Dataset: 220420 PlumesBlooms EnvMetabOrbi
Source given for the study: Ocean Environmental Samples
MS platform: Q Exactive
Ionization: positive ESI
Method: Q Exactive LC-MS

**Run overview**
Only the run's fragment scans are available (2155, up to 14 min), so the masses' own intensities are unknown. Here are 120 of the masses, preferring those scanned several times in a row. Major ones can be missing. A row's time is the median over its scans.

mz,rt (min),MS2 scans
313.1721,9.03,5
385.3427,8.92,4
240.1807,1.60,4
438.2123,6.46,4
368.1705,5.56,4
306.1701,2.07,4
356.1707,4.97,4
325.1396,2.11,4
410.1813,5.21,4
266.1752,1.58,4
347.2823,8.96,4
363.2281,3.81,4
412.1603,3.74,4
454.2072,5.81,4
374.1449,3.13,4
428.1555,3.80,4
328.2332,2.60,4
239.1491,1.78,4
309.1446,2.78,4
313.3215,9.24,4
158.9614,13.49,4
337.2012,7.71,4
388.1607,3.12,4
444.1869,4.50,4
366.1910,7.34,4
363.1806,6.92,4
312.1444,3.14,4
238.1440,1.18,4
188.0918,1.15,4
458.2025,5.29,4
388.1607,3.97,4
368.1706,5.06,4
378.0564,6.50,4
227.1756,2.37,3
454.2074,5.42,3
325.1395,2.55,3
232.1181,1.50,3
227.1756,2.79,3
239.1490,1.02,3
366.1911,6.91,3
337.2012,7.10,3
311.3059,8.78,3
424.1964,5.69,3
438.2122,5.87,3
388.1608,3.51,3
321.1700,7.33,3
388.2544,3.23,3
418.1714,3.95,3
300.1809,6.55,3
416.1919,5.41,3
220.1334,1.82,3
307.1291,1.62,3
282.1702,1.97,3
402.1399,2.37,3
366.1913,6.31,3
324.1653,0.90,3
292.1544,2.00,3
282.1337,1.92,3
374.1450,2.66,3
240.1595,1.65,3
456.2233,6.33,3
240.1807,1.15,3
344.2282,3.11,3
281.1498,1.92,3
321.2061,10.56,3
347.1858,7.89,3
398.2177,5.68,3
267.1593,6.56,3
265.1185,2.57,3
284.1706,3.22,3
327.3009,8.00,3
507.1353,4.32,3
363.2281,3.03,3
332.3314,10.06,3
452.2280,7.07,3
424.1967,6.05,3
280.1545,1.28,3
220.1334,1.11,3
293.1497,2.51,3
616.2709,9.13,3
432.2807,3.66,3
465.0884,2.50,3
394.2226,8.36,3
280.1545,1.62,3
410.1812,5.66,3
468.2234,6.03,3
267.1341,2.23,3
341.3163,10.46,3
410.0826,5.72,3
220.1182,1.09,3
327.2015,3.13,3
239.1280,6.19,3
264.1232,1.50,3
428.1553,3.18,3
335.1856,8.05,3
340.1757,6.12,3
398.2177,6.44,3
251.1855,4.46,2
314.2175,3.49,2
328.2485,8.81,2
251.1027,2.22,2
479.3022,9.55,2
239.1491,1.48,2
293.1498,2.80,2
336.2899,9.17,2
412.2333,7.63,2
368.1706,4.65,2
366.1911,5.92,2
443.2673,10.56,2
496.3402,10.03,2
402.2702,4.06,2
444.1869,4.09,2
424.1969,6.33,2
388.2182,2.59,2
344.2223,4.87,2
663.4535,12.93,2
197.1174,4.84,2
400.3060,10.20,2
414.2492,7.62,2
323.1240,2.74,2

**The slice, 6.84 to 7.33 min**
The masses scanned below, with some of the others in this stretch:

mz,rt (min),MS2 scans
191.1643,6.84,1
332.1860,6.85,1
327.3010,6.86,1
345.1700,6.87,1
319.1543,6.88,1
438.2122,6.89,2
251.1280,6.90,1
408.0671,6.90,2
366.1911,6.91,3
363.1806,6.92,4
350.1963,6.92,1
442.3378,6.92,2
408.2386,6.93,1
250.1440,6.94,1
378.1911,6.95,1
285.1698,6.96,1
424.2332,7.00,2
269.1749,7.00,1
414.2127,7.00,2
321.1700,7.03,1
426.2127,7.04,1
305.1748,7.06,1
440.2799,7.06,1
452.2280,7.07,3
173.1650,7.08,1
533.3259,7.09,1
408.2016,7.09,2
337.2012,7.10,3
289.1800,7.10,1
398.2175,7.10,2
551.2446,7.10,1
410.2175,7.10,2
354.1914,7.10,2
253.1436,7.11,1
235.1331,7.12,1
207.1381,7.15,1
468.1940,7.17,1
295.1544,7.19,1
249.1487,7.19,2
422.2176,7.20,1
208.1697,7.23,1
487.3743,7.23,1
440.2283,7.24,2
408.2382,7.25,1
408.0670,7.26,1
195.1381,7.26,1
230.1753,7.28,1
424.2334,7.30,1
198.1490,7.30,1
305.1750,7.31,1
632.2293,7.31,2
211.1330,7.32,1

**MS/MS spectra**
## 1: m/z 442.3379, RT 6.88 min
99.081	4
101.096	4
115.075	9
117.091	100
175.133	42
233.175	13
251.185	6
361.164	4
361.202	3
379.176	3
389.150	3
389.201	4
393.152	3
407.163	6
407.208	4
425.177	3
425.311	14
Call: Likely PPG (7), CC(O)COC(C)COC(C)COC(C)COC(C)COC(C)COC(C)CO (C21H44O8, [M+NH4]+). (p = 0.73). Likely class: Organooxygen compounds.
Peak assignments: 99.081 C6H11O+ | 115.075 C6H11O2+ | 117.091 C6H13O2+ | 175.133 C9H19O3+ | 233.175 C12H25O4+ | 251.185 C12H27O5+ (C9H21NO3 lost) | 425.311 C21H45O8+ (NH3 lost)
Chance of each structure for C21H44O8 [M+NH4]+: PPG (7), CC(O)COC(C)COC(C)COC(C)COC(C)COC(C)COC(C)CO, p=73% | CC(O)COCC(C)OCC(C)OCC(C)OCC(C)OCC(C)OCC(C)O, p=4% | none of these, p=23%

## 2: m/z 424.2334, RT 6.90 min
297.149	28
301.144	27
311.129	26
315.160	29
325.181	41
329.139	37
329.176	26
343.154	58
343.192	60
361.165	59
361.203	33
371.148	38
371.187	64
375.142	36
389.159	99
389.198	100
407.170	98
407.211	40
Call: Likely formula C22H30O7 ([M+NH4]+, ion C22H34NO7+). (p = 0.89).
Peak assignments: 297.149 C19H21O3+ | 311.129 C19H19O4+ | 315.160 C19H23O4+ | 325.181 C21H25O3+ | 329.139 C19H21O5+ | 329.176 C20H25O4+ | 343.154 C20H23O5+ | 343.192 C21H27O4+ | 361.165 C20H25O6+

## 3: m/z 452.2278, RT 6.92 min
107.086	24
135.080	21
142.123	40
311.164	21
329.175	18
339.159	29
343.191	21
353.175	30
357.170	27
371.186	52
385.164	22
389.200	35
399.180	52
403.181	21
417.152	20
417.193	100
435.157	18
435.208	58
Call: Ion formula C23H34NO8+; adduct and structure open. (p = 0.99).
Peak assignments: 107.086 C8H11+ | 135.080 C9H11O+ | 311.164 C20H23O3+ | 329.175 C20H25O4+ (C3H9NO4 lost) | 339.159 C21H23O4+ | 343.191 C21H27O4+ (C2H7NO4 lost) | 353.175 C22H25O4+ | 357.170 C21H25O5+ | 371.186 C22H27O5+ | 385.164 C22H25O6+ | 399.180 C23H27O6+ (2 H2O + NH3 lost)

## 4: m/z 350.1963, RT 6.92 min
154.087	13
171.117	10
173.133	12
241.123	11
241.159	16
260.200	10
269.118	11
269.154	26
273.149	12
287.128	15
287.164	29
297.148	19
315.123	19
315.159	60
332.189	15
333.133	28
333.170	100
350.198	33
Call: Ion formula C19H28NO5+; adduct and structure open. (p = 1.00).
Peak assignments: 154.087 C8H12NO2+ (C11H16O3 lost) | 171.117 C13H15+ (C6H13NO5 lost) | 173.133 C13H17+ (C6H11NO5 lost) | 241.123 C16H17O2+ | 241.159 C17H21O+ (C2H7NO4 lost) | 260.200 C17H26NO+ (C2H2O4 lost) | 269.118 C17H17O3+ | 269.154 C18H21O2+ | 273.149 C17H21O3+ (C2H7NO2 lost) | 287.128 C17H19O4+ | 287.164 C18H23O3+ (CH5NO2 lost) | 297.148 C19H21O3+ (2 H2O + NH3 lost) | 315.159 C19H23O4+ (H2O + NH3 lost) | 333.170 C19H25O5+ (NH3 lost) | 350.198 precursor

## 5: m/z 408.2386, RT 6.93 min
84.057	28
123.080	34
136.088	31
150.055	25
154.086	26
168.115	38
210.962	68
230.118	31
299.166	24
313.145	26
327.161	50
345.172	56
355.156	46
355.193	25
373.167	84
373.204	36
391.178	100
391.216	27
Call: Ion formula C22H34NO6+; adduct and structure open. This scan alone may not settle the call.

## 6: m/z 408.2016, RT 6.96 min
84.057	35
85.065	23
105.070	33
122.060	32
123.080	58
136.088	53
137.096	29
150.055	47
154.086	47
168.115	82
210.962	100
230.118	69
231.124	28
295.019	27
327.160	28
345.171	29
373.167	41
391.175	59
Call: Best ion formula, uncertain: C21H30NO7+. (p = 0.89).
Peak assignments: 85.065 C5H9O+ | 105.070 C8H9+ | 123.080 C8H11O+ | 136.088 C9H12O+• | 137.096 C9H13O+ | 150.055 C8H8NO2+ | 154.086 C8H12NO2+ | 230.118 C14H16NO2+ (C7H14O5 lost) | 327.160 C20H23O4+ | 345.171 C20H25O5+ (CH5NO2 lost) | 391.175 C21H27O7+ (NH3 lost)

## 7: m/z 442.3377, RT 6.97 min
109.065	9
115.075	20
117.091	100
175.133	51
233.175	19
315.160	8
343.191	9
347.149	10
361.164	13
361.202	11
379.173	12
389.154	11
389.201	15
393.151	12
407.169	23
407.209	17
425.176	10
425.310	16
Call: [M+NH4]+ of C21H44O8; a weak lead is PPG (7), CC(O)COC(C)COC(C)COC(C)COC(C)COC(C)COC(C)CO or something close to it. (p = 0.52). Likely class: Organooxygen compounds. This scan alone may not settle the call.
Peak assignments: 109.065 C7H9O+ | 115.075 C6H11O2+ | 117.091 C6H13O2+ | 175.133 C9H19O3+ | 233.175 C12H25O4+ | 425.310 C21H45O8+ (NH3 lost)
Chance of each structure for C21H44O8 [M+NH4]+: PPG (7), CC(O)COC(C)COC(C)COC(C)COC(C)COC(C)COC(C)CO, p=23% | OCCCOCCCOCCCOCCCOCCCOCCCOCCCO, p=5% | none of these, p=72%

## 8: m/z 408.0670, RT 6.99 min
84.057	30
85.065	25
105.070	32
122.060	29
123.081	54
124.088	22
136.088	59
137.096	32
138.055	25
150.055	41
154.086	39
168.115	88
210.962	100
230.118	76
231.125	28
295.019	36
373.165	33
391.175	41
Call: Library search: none. No confident formula. Fragments with one fitting formula: 154.086 C8H12NO2+, 138.055 C7H8NO2+, 137.096 C9H13O+, 123.081 C8H11O+, 122.060 C7H8NO+, 105.070 C8H9+, 85.065 C5H9O+.

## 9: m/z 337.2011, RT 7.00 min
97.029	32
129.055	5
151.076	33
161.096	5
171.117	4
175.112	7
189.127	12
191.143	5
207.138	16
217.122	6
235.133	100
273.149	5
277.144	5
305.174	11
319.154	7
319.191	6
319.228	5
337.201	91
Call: Ion formula C19H29O5+; adduct and structure open. (p = 1.00).
Peak assignments: 97.029 C5H5O2+ | 129.055 C6H9O3+ | 151.076 C9H11O2+ (C10H18O3 lost) | 161.096 C11H13O+ (C8H16O4 lost) | 175.112 C12H15O+ (C7H14O4 lost) | 189.127 C13H17O+ (C6H12O4 lost) | 191.143 C13H19O+ (C6H10O4 lost) | 207.138 C13H19O2+ (C6H10O3 lost) | 217.122 C14H17O2+ (C5H12O3 lost) | 235.133 C14H19O3+ (C5H10O2 lost) | 273.149 C17H21O3+ | 277.144 C16H21O4+ (C3H8O lost) | 305.174 C18H25O4+ (CH4O lost) | 319.191 C19H27O4+ (H2O lost) | 337.201 precursor

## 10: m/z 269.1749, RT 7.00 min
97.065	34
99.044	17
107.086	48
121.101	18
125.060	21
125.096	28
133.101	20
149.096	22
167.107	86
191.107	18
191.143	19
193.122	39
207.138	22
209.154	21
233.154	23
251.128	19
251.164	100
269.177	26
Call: Ion formula C15H25O4+; adduct and structure open. (p = 1.00).
Peak assignments: 97.065 C6H9O+ (C9H16O3 lost) | 99.044 C5H7O2+ (C10H18O2 lost) | 107.086 C8H11+ (C7H14O4 lost) | 121.101 C9H13+ (C6H12O4 lost) | 125.060 C7H9O2+ (C8H16O2 lost) | 125.096 C8H13O+ (C7H12O3 lost) | 133.101 C10H13+ (C5H12O4 lost) | 149.096 C10H13O+ (C5H12O3 lost) | 167.107 C10H15O2+ (C5H10O2 lost) | 191.107 C12H15O2+ | 191.143 C13H19O+ (C2H6O3 lost) | 193.122 C12H17O2+ (C3H8O2 lost) | 207.138 C13H19O2+ (C2H6O2 lost) | 209.154 C13H21O2+ (C2H4O2 lost) | 233.154 C15H21O2+ (2 H2O lost) | 251.164 C15H23O3+ (H2O lost) | 269.177 precursor

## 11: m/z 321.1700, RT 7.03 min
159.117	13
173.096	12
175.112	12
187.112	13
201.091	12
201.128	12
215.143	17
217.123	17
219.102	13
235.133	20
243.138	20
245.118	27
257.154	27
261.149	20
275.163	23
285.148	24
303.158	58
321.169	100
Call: Ion formula C18H25O5+; adduct and structure open. (p = 0.99).
Peak assignments: 159.117 C12H15+ (C6H10O5 lost) | 173.096 C12H13O+ (C6H12O4 lost) | 175.112 C12H15O+ (C6H10O4 lost) | 187.112 C13H15O+ (C5H10O4 lost) | 201.091 C13H13O2+ (C5H12O3 lost) | 201.128 C14H17O+ (C4H8O4 lost) | 215.143 C15H19O+ (C3H6O4 lost) | 217.123 C14H17O2+ (C4H8O3 lost) | 219.102 C13H15O3+ (C5H10O2 lost) | 235.133 C14H19O3+ (C4H6O2 lost) | 243.138 C16H19O2+ (C2H6O3 lost) | 245.118 C15H17O3+ (C3H8O2 lost) | 257.154 C17H21O2+ (CH2O2 + H2O lost) | 261.149 C16H21O3+ (C2H4O2 lost) | 321.169 precursor

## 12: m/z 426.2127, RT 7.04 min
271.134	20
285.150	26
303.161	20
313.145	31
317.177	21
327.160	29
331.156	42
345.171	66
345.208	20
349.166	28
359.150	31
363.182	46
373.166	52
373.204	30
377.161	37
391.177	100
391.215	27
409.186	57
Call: Likely formula C21H28O8 ([M+NH4]+, ion C21H32NO8+).

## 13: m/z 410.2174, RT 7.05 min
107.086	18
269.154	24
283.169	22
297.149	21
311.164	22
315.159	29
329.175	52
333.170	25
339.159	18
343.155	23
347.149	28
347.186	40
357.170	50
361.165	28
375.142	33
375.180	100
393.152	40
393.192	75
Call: Likely formula C21H28O7 ([M+NH4]+, ion C21H32NO7+). (p = 0.97).
Peak assignments: 107.086 C8H11+ | 269.154 C18H21O2+ | 283.169 C19H23O2+ | 297.149 C19H21O3+ | 311.164 C20H23O3+ | 315.159 C19H23O4+ | 329.175 C20H25O4+ | 333.170 C19H25O5+ (C2H7NO2 lost) | 339.159 C21H23O4+ | 343.155 C20H23O5+ | 347.149 C19H23O6+ | 347.186 C20H27O5+ (CH5NO2 lost) | 357.170 C21H25O5+ (2 H2O + NH3 lost) | 361.165 C20H25O6+ | 375.180 C21H27O6+ (H2O + NH3 lost) | 393.192 C21H29O7+ (NH3 lost)

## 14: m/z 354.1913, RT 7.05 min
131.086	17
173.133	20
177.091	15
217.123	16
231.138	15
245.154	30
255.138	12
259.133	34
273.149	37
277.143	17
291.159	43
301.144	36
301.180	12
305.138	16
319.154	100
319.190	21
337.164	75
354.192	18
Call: Likely formula C18H24O6 ([M+NH4]+, ion C18H28NO6+). (p = 0.97).
Peak assignments: 131.086 C10H11+ | 173.133 C13H17+ (C5H11NO6 lost) | 177.091 C11H13O2+ (C7H15NO4 lost) | 217.123 C14H17O2+ (C4H11NO4 lost) | 231.138 C15H19O2+ (C3H9NO4 lost) | 245.154 C16H21O2+ (C2H7NO4 lost) | 255.138 C17H19O2+ | 259.133 C16H19O3+ | 273.149 C17H21O3+ | 277.143 C16H21O4+ (C2H7NO2 lost) | 291.159 C17H23O4+ (CH5NO2 lost) | 301.144 C18H21O4+ (2 H2O + NH3 lost) | 305.138 C17H21O5+ | 319.154 C18H23O5+ (H2O + NH3 lost) | 337.164 C18H25O6+ (NH3 lost) | 354.192 precursor

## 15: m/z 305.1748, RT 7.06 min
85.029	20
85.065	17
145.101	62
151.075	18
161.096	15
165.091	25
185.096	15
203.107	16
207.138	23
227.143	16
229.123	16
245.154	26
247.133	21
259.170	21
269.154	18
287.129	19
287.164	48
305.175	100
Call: Ion formula C18H25O4+; adduct and structure open. (p = 1.00).
Peak assignments: 85.029 C4H5O2+ | 85.065 C5H9O+ | 145.101 C11H13+ (C7H12O4 lost) | 151.075 C9H11O2+ (C9H14O2 lost) | 161.096 C11H13O+ (C7H12O3 lost) | 165.091 C10H13O2+ (C8H12O2 lost) | 185.096 C13H13O+ (C5H12O3 lost) | 203.107 C13H15O2+ (C5H10O2 lost) | 207.138 C13H19O2+ (C5H6O2 lost) | 227.143 C16H19O+ (C2H6O3 lost) | 229.123 C15H17O2+ (C3H8O2 lost) | 245.154 C16H21O2+ (C2H4O2 lost) | 247.133 C15H19O3+ (C3H6O lost) | 259.170 C17H23O2+ (CH2O2 lost) | 269.154 C18H21O2+ (2 H2O lost) | 287.164 C18H23O3+ (H2O lost) | 305.175 precursor

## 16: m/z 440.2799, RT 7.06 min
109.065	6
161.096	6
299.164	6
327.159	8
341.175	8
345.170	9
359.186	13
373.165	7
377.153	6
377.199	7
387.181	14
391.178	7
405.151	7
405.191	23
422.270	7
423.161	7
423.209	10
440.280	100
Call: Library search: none. No confident formula. Precursor loses H2O to 422.270. Fragments with one fitting formula: 109.065 C7H9O+.

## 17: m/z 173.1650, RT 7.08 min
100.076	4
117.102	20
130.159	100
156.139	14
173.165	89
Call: Likely formula C9H20N2O ([M+H]+, ion C9H21N2O+). (p = 0.99). Likely class: Organic carbonic acids and derivatives.
Peak assignments: 117.102 C5H13N2O+ (C4H8 lost) | 130.159 C8H20N+ (HNCO lost) | 156.139 C9H18NO+ (NH3 lost) | 173.165 precursor
Chance of each structure for C9H20N2O [M+H]+: 1,1-dibutylurea, CCCCN(CCCC)C(N)=O, p=46% | none of these, p=54%

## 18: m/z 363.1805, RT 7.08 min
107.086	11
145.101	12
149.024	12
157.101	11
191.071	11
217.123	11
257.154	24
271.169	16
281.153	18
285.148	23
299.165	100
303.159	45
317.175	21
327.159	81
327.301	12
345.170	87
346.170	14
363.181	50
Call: Ion formula C20H27O6+; adduct and structure open. (p = 1.00).
Peak assignments: 107.086 C8H11+ | 145.101 C11H13+ | 149.024 C8H5O3+ | 157.101 C12H13+ | 191.071 C11H11O3+ (C9H16O3 lost) | 217.123 C14H17O2+ (C6H10O4 lost) | 257.154 C17H21O2+ (C3H6O4 lost) | 271.169 C18H23O2+ (C2H4O4 lost) | 281.153 C19H21O2+ | 285.148 C18H21O3+ (C2H6O3 lost) | 299.165 C19H23O3+ (CH2O2 + H2O lost) | 303.159 C18H23O4+ (C2H4O2 lost) | 317.175 C19H25O4+ (CH2O2 lost) | 327.159 C20H23O4+ (2 H2O lost) | 345.170 C20H25O5+ (H2O lost) | 363.181 precursor

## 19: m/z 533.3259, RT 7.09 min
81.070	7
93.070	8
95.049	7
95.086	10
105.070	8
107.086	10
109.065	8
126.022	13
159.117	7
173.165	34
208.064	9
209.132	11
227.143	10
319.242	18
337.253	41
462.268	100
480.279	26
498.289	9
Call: Formula C26H45NO7S, ion [M+NH4]+. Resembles Taurocholic acid (CC(CCC(=O)NCCS(=O)(=O)O)C1CCC2C3C(O)CC4CC(O)CCC4(C)C3CC(O)C12C) but not peak for peak; possibly an isomer. Belongs to Steroids and steroid derivatives.
Peak assignments: 81.070 C6H9+ | 95.086 C7H11+ | 105.070 C8H9+ | 107.086 C8H11+ | 126.022 C2H8NO3S+ | 159.117 C12H15+ | 208.064 C7H14NO4S+ | 227.143 C16H19O+ | 462.268 C26H40NO4S+ | 480.279 C26H42NO5S+ (2 H2O + NH3 lost) | 498.289 C26H44NO6S+ (H2O + NH3 lost)

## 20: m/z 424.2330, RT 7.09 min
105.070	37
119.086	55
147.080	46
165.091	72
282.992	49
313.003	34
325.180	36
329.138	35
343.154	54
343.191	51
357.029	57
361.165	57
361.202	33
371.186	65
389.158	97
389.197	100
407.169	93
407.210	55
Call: Likely formula C22H30O7 ([M+NH4]+, ion C22H34NO7+). (p = 0.98).
Peak assignments: 105.070 C8H9+ | 119.086 C9H11+ | 147.080 C10H11O+ | 165.091 C10H13O2+ | 325.180 C21H25O3+ | 329.138 C19H21O5+ | 343.154 C20H23O5+ | 343.191 C21H27O4+ | 361.165 C20H25O6+ | 361.202 C21H29O5+ (CH5NO2 lost) | 371.186 C22H27O5+ (2 H2O + NH3 lost) | 389.197 C22H29O6+ (H2O + NH3 lost)

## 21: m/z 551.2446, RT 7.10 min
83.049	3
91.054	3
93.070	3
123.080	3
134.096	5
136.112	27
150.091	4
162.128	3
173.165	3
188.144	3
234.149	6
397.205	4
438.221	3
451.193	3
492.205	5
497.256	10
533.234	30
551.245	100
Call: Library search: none. No confident formula. Precursor loses H2O to 533.234. Fragments with one fitting formula: 173.165 C9H21N2O+, 162.128 C11H16N+, 136.112 C9H14N+, 134.096 C9H12N+, 123.080 C8H11O+, 93.070 C7H9+, 91.054 C7H7+, 83.049 C5H7O+.

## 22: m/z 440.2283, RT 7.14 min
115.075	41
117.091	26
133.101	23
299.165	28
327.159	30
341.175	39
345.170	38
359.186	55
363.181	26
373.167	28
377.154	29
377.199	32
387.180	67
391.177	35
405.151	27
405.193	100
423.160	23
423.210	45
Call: Likely formula C22H30O8 ([M+NH4]+, ion C22H34NO8+). (p = 0.95).
Peak assignments: 115.075 C6H11O2+ | 117.091 C6H13O2+ | 133.101 C10H13+ | 299.165 C19H23O3+ | 327.159 C20H23O4+ | 341.175 C21H25O4+ | 345.170 C20H25O5+ | 359.186 C21H27O5+ | 363.181 C20H27O6+ (C2H7NO2 lost) | 387.180 C22H27O6+ (2 H2O + NH3 lost)

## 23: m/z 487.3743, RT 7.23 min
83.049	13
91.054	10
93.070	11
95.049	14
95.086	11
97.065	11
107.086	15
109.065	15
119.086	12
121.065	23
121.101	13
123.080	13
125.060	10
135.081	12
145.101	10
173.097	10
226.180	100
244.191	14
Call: Ion formula C26H51N2O6+; adduct and structure open. This scan alone may not settle the call. (p = 0.95).
Peak assignments: 83.049 C5H7O+ | 91.054 C7H7+ | 93.070 C7H9+ | 95.049 C6H7O+ | 95.086 C7H11+ | 97.065 C6H9O+ | 107.086 C8H11+ | 109.065 C7H9O+ | 119.086 C9H11+ | 121.065 C8H9O+ | 121.101 C9H13+ | 123.080 C8H11O+ | 125.060 C7H9O2+ | 135.081 C9H11O+ | 145.101 C11H13+ | 173.097 C12H13O+ | 226.180 C13H24NO2+ | 244.191 C13H26NO3+

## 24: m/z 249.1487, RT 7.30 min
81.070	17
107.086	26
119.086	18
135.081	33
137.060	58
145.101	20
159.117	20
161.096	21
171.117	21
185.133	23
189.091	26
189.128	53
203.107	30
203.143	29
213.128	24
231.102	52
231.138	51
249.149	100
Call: Likely formula C15H20O3 ([M+H]+, ion C15H21O3+). (p = 0.79).
Peak assignments: 81.070 C6H9+ (C9H12O3 lost) | 107.086 C8H11+ (C7H10O3 lost) | 119.086 C9H11+ (C6H10O3 lost) | 135.081 C9H11O+ (C6H10O2 lost) | 137.060 C8H9O2+ (C7H12O lost) | 145.101 C11H13+ (C4H8O3 lost) | 159.117 C12H15+ (C3H6O3 lost) | 161.096 C11H13O+ (C4H8O2 lost) | 171.117 C13H15+ (C2H6O3 lost) | 185.133 C14H17+ (CH2O2 + H2O lost) | 189.091 C12H13O2+ (C3H8O lost) | 189.128 C13H17O+ (C2H4O2 lost) | 203.107 C13H15O2+ (C2H6O lost) | 203.143 C14H19O+ (CH2O2 lost) | 213.128 C15H17O+ (2 H2O lost) | 231.138 C15H19O2+ (H2O lost) | 249.149 precursor

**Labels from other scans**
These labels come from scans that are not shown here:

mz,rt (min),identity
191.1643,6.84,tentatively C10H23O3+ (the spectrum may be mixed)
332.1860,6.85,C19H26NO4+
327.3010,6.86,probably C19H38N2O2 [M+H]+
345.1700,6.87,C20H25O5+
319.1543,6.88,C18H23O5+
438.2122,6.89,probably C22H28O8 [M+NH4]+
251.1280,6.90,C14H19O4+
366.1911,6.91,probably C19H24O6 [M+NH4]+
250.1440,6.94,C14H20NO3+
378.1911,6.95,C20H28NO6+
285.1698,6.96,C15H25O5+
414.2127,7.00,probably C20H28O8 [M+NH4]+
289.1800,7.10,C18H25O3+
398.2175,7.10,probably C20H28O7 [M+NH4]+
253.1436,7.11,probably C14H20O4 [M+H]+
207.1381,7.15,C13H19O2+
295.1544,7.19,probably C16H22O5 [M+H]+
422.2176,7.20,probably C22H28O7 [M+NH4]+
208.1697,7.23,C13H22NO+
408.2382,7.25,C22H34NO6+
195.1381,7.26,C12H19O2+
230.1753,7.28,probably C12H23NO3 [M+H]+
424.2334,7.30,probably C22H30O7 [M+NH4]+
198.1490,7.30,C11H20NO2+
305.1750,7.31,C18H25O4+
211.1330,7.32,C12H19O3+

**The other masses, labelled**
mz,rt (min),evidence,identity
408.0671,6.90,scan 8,unlabelled
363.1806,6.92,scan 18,C20H27O6+
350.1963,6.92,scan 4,C19H28NO5+
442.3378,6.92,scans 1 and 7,"likely PPG (7), C21H44O8 [M+NH4]+, usually a lab contaminant"
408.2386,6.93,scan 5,probably C22H34NO6+
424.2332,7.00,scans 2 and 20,probably C22H30O7 [M+NH4]+
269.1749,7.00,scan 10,C15H25O4+
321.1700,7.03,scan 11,C18H25O5+
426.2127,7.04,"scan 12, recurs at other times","probably C21H28O8 [M+NH4]+ (perhaps background, or a peak's tail)"
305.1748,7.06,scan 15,C18H25O4+
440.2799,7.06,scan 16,unlabelled
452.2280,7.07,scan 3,C23H34NO8+
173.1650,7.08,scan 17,probably C9H20N2O [M+H]+
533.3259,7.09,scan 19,"tentatively Taurocholic acid or an isomer, C26H45NO7S [M+NH4]+"
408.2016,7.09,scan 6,tentatively C21H30NO7+
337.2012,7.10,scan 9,C19H29O5+
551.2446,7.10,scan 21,unlabelled
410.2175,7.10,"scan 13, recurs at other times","probably C21H28O7 [M+NH4]+ (perhaps background, or a peak's tail)"
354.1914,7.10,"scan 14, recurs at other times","probably C18H24O6 [M+NH4]+ (perhaps background, or a peak's tail)"
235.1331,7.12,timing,probably [M+H-H2O]+ of the molecule that gives 253.1436 (C14H20O4)
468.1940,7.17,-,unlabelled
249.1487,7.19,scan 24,probably C15H20O3 [M+H]+
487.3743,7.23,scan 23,probably C26H51N2O6+
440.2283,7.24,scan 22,probably C22H30O8 [M+NH4]+
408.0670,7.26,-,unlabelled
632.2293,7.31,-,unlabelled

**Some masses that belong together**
- At 7.11 min, 2 masses probably come from one molecule, C14H20O4: 253.1436 [M+H]+ and 235.1331 [M+H-H2O]+.